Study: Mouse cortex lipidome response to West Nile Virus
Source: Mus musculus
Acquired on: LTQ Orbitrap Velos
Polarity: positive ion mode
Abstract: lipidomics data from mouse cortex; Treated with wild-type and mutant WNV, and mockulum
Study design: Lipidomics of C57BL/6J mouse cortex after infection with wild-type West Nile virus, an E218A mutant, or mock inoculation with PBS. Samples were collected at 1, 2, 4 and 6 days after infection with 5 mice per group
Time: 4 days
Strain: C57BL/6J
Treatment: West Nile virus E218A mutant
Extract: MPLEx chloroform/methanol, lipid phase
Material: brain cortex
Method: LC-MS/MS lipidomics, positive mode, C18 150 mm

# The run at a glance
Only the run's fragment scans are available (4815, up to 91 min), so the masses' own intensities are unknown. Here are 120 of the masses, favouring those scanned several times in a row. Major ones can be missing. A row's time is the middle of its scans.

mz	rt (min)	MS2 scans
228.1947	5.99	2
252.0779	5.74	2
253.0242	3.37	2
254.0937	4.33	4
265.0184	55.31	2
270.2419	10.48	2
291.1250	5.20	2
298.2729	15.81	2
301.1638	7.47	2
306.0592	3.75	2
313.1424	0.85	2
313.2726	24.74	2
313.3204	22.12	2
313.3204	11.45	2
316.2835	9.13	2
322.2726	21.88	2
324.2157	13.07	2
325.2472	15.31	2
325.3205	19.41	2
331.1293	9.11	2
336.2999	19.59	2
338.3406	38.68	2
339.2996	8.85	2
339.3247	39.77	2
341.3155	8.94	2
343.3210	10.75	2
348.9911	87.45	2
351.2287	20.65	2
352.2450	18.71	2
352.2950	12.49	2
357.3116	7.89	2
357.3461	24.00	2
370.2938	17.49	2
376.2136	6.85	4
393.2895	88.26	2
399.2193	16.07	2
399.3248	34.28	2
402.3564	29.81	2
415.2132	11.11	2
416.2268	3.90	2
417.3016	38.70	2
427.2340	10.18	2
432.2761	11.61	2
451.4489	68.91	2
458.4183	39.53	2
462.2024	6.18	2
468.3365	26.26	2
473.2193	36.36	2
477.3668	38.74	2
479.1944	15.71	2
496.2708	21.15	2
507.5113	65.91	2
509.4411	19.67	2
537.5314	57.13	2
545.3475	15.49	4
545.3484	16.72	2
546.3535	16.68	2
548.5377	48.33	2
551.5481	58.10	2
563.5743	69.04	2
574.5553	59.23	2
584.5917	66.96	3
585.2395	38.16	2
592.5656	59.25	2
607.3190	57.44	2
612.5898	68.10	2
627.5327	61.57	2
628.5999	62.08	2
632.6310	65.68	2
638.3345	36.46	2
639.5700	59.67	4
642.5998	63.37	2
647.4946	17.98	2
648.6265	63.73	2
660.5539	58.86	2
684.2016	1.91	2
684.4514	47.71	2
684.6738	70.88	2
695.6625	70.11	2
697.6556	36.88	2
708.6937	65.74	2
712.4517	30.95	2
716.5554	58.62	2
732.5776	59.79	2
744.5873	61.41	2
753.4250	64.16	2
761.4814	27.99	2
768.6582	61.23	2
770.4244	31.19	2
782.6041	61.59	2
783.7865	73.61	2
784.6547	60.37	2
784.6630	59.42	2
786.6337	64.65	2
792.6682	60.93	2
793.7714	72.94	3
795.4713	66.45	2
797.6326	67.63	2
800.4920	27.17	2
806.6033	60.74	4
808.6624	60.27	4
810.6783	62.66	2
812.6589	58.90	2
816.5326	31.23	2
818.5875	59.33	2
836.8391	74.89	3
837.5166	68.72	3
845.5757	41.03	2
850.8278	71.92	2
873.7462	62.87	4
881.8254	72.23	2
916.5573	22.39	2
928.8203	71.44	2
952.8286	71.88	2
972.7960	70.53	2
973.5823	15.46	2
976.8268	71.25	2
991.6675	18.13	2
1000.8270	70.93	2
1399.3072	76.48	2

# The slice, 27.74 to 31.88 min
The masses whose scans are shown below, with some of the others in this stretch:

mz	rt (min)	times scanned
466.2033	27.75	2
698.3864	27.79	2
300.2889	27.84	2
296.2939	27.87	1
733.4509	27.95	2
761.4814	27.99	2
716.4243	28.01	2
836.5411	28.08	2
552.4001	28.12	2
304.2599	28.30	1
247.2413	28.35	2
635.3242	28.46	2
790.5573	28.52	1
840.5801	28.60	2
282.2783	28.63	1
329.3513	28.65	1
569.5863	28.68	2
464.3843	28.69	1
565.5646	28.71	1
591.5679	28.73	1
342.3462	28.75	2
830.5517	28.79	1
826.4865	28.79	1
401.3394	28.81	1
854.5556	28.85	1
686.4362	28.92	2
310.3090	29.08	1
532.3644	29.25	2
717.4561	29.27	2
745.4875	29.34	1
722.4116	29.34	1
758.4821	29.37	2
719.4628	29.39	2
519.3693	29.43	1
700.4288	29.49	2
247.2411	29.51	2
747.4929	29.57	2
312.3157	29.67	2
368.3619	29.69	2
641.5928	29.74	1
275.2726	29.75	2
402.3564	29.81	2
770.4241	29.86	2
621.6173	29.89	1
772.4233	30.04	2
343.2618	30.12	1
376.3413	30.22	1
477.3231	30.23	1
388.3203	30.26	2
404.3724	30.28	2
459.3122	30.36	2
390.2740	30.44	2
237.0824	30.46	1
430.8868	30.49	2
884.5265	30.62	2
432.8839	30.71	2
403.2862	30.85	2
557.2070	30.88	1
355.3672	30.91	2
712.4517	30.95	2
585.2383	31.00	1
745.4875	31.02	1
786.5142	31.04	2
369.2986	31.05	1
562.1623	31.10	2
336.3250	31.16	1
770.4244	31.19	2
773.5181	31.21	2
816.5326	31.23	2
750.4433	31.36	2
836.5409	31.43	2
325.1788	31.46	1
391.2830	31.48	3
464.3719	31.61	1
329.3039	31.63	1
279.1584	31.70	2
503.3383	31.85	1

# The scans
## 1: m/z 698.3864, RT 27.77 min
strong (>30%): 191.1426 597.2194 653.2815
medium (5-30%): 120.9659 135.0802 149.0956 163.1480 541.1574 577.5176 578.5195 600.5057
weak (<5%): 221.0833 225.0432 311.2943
Low-mass fragments fit 163.1480 C12H19+, 135.0802 C9H11O+. No formula scored well. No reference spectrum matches.

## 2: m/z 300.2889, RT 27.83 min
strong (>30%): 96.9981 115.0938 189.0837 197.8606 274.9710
Composition C18H38NO2+; not identified further.

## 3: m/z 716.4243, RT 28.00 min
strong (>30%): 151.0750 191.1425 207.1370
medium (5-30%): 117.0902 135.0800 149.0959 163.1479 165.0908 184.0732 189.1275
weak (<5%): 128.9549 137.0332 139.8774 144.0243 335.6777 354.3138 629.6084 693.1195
Best ion formula, uncertain: C42H58N3O7+. Estimated probability 0.67.
Peak assignments:
  354.3138 = C25H40N+
  207.1370 = C13H19O2+
  191.1425 = C13H19O+
  189.1275 = C13H17O+
  165.0908 = C10H13O2+
  163.1479 = C12H19+
  151.0750 = C9H11O2+
  149.0959 = C10H13O+
  135.0800 = C9H11O+
  117.0902 = C6H13O2+
Structure candidates for C42H57N3O7 [M+H]+, most likely first:
  Cc1cc(C(C)(C)C)c(O)c(C)c1Cn1c(=O)n(Cc2c(C)cc(C(C)(C)C)c(O)c2C)c(=O)n(Cc2c(C)c(O)c(C(C)(C)C)c(O)c2C)c1=O (in silico), p=0.16
  something else, p=0.84

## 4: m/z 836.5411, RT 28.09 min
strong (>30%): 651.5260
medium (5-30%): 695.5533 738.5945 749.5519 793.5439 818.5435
Best ion formula, uncertain: C46H79NO10P+. Estimated probability 0.82.
Peak assignments:
  695.5533 = C45H76O3P+

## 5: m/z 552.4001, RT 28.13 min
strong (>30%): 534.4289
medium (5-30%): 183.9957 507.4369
Best ion formula, uncertain: C28H59NO7P+. A better scan would help confirm this. Some main peaks are unassigned, so the spectrum may be mixed.

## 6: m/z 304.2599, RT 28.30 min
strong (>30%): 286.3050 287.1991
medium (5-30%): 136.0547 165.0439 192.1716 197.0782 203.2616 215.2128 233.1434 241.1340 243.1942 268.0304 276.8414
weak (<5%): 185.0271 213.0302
Composition C18H35NNaO+; not identified further. This ion alone may not settle the call.

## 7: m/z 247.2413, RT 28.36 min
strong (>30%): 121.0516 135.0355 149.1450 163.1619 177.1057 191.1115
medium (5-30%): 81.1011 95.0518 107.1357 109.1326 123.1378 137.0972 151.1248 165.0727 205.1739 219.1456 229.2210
Composition C18H31+; not identified further. A better scan would help confirm this. Some main peaks are unassigned, so the spectrum may be mixed.

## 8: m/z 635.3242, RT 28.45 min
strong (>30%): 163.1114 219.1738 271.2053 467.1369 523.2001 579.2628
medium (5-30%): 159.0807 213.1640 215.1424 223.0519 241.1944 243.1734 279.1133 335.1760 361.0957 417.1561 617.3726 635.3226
Mass differences fit C4H8 to 579.2628. Low-mass fragments fit 163.1114 C11H15O+. No formula scored well. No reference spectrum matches.

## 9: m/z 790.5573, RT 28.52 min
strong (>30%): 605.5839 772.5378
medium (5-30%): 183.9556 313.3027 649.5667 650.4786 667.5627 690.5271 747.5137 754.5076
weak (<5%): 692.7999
Best ion formula, uncertain: C42H81NO10P+. A better scan would help confirm this.

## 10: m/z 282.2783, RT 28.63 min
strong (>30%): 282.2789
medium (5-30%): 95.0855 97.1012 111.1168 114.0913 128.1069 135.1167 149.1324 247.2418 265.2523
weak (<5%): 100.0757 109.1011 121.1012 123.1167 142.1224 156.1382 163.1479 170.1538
Tentatively the lipid FA 18:1 amide (C18H35NO, [M+H]+). Estimated probability 0.50.
Peak assignments:
  282.2789 = C18H36NO+ (precursor)
  265.2523 = C18H33O+
  247.2418 = C18H31+
  170.1538 = C10H20NO+
  156.1382 = C9H18NO+
  149.1324 = C11H17+
  142.1224 = C8H16NO+
  135.1167 = C10H15+
  128.1069 = C7H14NO+
  123.1167 = C9H15+
  121.1012 = C9H13+
  114.0913 = C6H12NO+
  111.1168 = C8H15+
  109.1011 = C8H13+
  100.0757 = C5H10NO+
  97.1012 = C7H13+
  95.0855 = C7H11+

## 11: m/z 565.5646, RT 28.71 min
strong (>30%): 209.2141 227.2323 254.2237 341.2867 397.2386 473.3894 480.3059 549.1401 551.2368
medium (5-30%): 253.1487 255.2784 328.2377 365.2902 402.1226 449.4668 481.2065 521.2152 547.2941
Composition C36H73N2O2+; not identified further. A better scan would help confirm this.

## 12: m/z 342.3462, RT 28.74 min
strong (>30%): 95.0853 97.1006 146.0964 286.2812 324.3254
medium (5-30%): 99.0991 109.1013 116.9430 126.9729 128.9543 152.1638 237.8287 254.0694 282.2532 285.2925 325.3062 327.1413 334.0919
Low-mass fragments fit 109.1013 C8H13+, 97.1006 C7H13+, 95.0853 C7H11+. No formula scored well. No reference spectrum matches.

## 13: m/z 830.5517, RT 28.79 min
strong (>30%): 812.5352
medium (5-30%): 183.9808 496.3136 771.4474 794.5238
Best ion formula, uncertain: C44H81NO11P+.

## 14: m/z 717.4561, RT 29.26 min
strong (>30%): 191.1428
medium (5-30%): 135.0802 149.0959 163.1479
[M+NH4]+ of C42H57N3O6, probably Antioxidant TH-1790, Cc1cc(C(C)(C)C)c(O)c(C)c1Cn1c(=O)n(Cc2c(C)cc(C(C)(C)C)c(O)c2C)c(=O)n(Cc2c(C)cc(C(C)(C)C)c(O)c2C)c1=O. Estimated probability 0.82.
Peak assignments:
  191.1428 = C13H19O+ from *Cc1c(C)cc(C(C)(C)C)c(O)c1C
  163.1479 = C12H19+
  149.0959 = C10H13O+
  135.0802 = C9H11O+
Structure candidates for C42H57N3O6 [M+NH4]+, most likely first:
  Antioxidant TH-1790, Cc1cc(C(C)(C)C)c(O)c(C)c1Cn1c(=O)n(Cc2c(C)cc(C(C)(C)C)c(O)c2C)c(=O)n(Cc2c(C)cc(C(C)(C)C)c(O)c2C)c1=O, p=0.82
  something else, p=0.18

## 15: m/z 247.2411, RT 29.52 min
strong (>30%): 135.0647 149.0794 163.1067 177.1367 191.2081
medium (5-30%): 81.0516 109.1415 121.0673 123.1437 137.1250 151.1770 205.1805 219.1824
Best ion formula, uncertain: C18H31+. A better scan would help confirm this. Some main peaks are unassigned, so the spectrum may be mixed.

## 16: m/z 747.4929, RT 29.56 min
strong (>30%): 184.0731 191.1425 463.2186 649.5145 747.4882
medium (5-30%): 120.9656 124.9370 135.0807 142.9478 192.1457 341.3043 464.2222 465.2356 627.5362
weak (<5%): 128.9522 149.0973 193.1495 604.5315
Low-mass fragments fit 135.0807 C9H11O+. No formula scored well. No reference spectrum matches.

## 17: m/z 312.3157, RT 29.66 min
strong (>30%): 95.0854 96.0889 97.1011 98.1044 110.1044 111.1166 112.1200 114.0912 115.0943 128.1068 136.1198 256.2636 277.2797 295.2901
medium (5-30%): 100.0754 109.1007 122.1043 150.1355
Mass differences fit NH3 to 295.2901, H2O + NH3 to 277.2797. Low-mass fragments fit 111.1166 C8H15+, 109.1007 C8H13+, 100.0754 C5H10NO+, 97.1011 C7H13+, 95.0854 C7H11+. No formula scored well. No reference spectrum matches.

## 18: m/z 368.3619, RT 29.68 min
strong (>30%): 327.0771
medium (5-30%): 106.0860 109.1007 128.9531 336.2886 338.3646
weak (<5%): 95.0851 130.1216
Low-mass fragments fit 109.1007 C8H13+, 106.0860 C4H12NO2+. No formula scored well. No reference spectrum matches.

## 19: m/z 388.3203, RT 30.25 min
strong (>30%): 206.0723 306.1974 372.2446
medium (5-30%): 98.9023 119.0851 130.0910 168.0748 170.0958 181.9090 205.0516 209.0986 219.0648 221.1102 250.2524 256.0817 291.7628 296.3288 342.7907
Best ion formula, uncertain: C25H42NO2+. A better scan would help confirm this.

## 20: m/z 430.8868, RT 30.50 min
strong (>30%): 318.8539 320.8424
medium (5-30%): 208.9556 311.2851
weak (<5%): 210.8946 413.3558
Reads as inorganic or metal-containing ion. A better scan would help confirm this. Estimated probability 0.78.

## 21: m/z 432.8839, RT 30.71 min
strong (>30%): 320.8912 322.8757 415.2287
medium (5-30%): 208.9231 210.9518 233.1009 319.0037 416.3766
Reads as inorganic or metal-containing ion. A better scan would help confirm this. Estimated probability 0.78.

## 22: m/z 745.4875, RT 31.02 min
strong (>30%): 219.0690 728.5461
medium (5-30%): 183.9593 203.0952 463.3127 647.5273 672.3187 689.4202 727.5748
Best ion formula, uncertain: C44H65N4O6+. This ion alone may not settle the call.

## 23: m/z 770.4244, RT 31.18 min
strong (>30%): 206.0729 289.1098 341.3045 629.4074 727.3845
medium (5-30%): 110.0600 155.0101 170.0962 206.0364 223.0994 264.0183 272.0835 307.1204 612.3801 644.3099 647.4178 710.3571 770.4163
Mass differences fit C2H8NO4P to 629.4074. Low-mass fragments fit 170.0962 C12H12N+, 110.0600 C6H8NO+. No formula scored well. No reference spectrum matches.

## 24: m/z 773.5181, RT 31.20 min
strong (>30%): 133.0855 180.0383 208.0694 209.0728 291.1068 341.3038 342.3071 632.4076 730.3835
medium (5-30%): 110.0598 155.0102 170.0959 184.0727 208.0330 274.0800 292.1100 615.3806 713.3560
Low-mass fragments fit 170.0959 C12H12N+, 110.0598 C6H8NO+. No formula scored well. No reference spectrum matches.

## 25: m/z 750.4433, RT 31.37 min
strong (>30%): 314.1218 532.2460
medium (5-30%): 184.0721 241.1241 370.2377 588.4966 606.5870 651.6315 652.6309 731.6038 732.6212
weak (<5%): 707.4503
Ion C44H61N3NaO6+, likely [M+Na]+ of C44H61N3O6; structure open. A better scan would help confirm this. Estimated probability 0.80.
Peak assignments:
  532.2460 = C33H35NNaO4+
  370.2377 = C23H32NO3+
  314.1218 = C15H19N2NaO4+•
Structure candidates for C44H61N3O6 [M+Na]+, most likely first:
  CC(C)(C)c1cc(Cn2c(=O)n(Cc3cc(C(C)(C)C)c(O)c(C(C)(C)C)c3)c(=O)n(Cc3cc(C(C)(C)C)c(O)c(C(C)(C)C)c3)c2=O)ccc1O, p=0.17
  something else, p=0.83

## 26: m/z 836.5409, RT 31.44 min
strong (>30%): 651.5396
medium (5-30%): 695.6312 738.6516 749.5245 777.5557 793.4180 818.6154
Composition C46H79NO10P+; not identified further. A better scan would help confirm this.

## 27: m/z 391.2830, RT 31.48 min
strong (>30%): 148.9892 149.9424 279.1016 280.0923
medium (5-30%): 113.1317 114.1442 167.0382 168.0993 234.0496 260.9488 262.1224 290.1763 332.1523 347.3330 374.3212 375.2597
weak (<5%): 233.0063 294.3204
Best ion formula, uncertain: C24H39O4+. Some main peaks are unassigned, so the spectrum may be mixed.

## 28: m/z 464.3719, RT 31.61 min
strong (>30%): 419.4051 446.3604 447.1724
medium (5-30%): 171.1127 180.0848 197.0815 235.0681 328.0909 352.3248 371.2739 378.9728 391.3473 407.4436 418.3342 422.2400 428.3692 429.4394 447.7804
Best ion formula, uncertain: C28H50NO4+.

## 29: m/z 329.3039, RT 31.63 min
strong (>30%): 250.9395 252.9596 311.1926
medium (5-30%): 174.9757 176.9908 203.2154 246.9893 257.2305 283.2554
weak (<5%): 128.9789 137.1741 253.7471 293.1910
Best ion formula, uncertain: C20H41O3+.

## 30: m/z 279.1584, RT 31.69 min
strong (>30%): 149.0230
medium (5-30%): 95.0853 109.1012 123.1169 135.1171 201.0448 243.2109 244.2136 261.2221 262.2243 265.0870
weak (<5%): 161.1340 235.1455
Ion C16H23O4+, likely [M+H]+ of C16H22O4; structure open. Estimated probability 0.94.
Peak assignments:
  149.0230 = C8H5O3+
  135.1171 = C10H15+
  123.1169 = C9H15+
  109.1012 = C8H13+
  95.0853 = C7H11+

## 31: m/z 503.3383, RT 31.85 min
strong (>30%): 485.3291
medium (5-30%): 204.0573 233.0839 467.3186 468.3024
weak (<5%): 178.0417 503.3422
Mass differences fit H2O to 485.3291, 2 H2O to 467.3186. Tentative formulas, best first: C30H48ClN2O2+, score 0.45. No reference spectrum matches.

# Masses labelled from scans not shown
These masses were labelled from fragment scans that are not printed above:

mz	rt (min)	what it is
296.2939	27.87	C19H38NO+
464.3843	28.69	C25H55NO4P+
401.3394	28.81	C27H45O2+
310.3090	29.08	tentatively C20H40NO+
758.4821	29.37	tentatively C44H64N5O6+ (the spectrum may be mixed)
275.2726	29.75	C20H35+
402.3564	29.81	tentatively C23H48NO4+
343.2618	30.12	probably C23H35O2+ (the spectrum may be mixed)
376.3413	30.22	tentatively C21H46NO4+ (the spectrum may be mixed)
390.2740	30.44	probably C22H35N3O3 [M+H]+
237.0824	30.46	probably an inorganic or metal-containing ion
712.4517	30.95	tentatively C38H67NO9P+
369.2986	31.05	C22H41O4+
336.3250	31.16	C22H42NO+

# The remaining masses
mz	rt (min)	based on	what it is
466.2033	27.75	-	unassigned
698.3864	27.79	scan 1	unassigned
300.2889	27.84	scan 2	probably C18H38NO2+
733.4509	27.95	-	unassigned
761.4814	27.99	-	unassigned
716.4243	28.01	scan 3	tentatively C42H58N3O7+
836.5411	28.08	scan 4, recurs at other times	tentatively C46H79NO10P+ (perhaps background, or a peak's tail)
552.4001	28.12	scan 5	tentatively C28H59NO7P+ (the spectrum may be mixed)
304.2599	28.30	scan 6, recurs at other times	probably C18H35NNaO+ (perhaps background, or a peak's tail)
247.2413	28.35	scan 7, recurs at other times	probably C18H31+ (the spectrum may be mixed) (perhaps background, or a peak's tail)
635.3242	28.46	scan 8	unassigned
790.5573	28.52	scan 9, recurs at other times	tentatively C42H81NO10P+ (perhaps background, or a peak's tail)
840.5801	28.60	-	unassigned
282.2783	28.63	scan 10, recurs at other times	tentatively FA 18:1 amide, C18H35NO [M+H]+, usually a lab contaminant (perhaps background, or a peak's tail)
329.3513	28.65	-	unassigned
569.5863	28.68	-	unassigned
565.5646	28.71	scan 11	probably C36H73N2O2+
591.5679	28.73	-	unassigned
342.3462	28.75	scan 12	unassigned
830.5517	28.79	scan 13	tentatively C44H81NO11P+
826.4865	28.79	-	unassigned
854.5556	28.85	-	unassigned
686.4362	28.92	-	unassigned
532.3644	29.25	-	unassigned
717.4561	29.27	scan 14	likely Antioxidant TH-1790, C42H57N3O6 [M+NH4]+, usually a lab contaminant
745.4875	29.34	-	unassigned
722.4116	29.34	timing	probably [M+Na]+ of the molecule that gives 717.4561 (likely Antioxidant TH-1790), usually a lab contaminant
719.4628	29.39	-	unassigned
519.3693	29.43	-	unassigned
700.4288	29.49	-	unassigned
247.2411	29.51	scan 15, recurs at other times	tentatively C18H31+ (the spectrum may be mixed) (perhaps background, or a peak's tail)
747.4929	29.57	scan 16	unassigned
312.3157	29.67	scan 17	unassigned
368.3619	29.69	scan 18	unassigned
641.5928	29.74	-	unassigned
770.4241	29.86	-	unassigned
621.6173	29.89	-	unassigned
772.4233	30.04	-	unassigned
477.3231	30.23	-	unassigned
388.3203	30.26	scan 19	tentatively C25H42NO2+
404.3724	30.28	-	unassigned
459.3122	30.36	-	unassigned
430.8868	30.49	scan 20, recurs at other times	probably an inorganic or metal-containing ion (perhaps background, or a peak's tail)
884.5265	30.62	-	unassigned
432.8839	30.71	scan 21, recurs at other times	probably an inorganic or metal-containing ion (perhaps background, or a peak's tail)
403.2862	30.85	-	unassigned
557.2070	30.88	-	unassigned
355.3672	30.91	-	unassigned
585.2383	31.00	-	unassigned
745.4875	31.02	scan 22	tentatively C44H65N4O6+
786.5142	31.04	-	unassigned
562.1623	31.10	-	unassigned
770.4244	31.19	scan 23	unassigned
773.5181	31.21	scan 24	unassigned
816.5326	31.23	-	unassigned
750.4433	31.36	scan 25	probably C44H61N3O6 [M+Na]+
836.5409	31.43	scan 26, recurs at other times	probably C46H79NO10P+ (perhaps background, or a peak's tail)
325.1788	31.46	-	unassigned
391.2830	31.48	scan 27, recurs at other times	tentatively C24H39O4+ (the spectrum may be mixed) (perhaps background, or a peak's tail)
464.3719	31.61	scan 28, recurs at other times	tentatively C28H50NO4+ (perhaps background, or a peak's tail)
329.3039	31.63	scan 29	tentatively C20H41O3+
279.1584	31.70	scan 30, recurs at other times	probably C16H22O4 [M+H]+ (perhaps background, or a peak's tail)
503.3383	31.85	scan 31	unassigned

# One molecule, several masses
- At 29.27 min, 2 masses probably come from one molecule, likely Antioxidant TH-1790 (C42H57N3O6), usually a lab contaminant: 717.4561 [M+NH4]+ and 722.4116 [M+Na]+.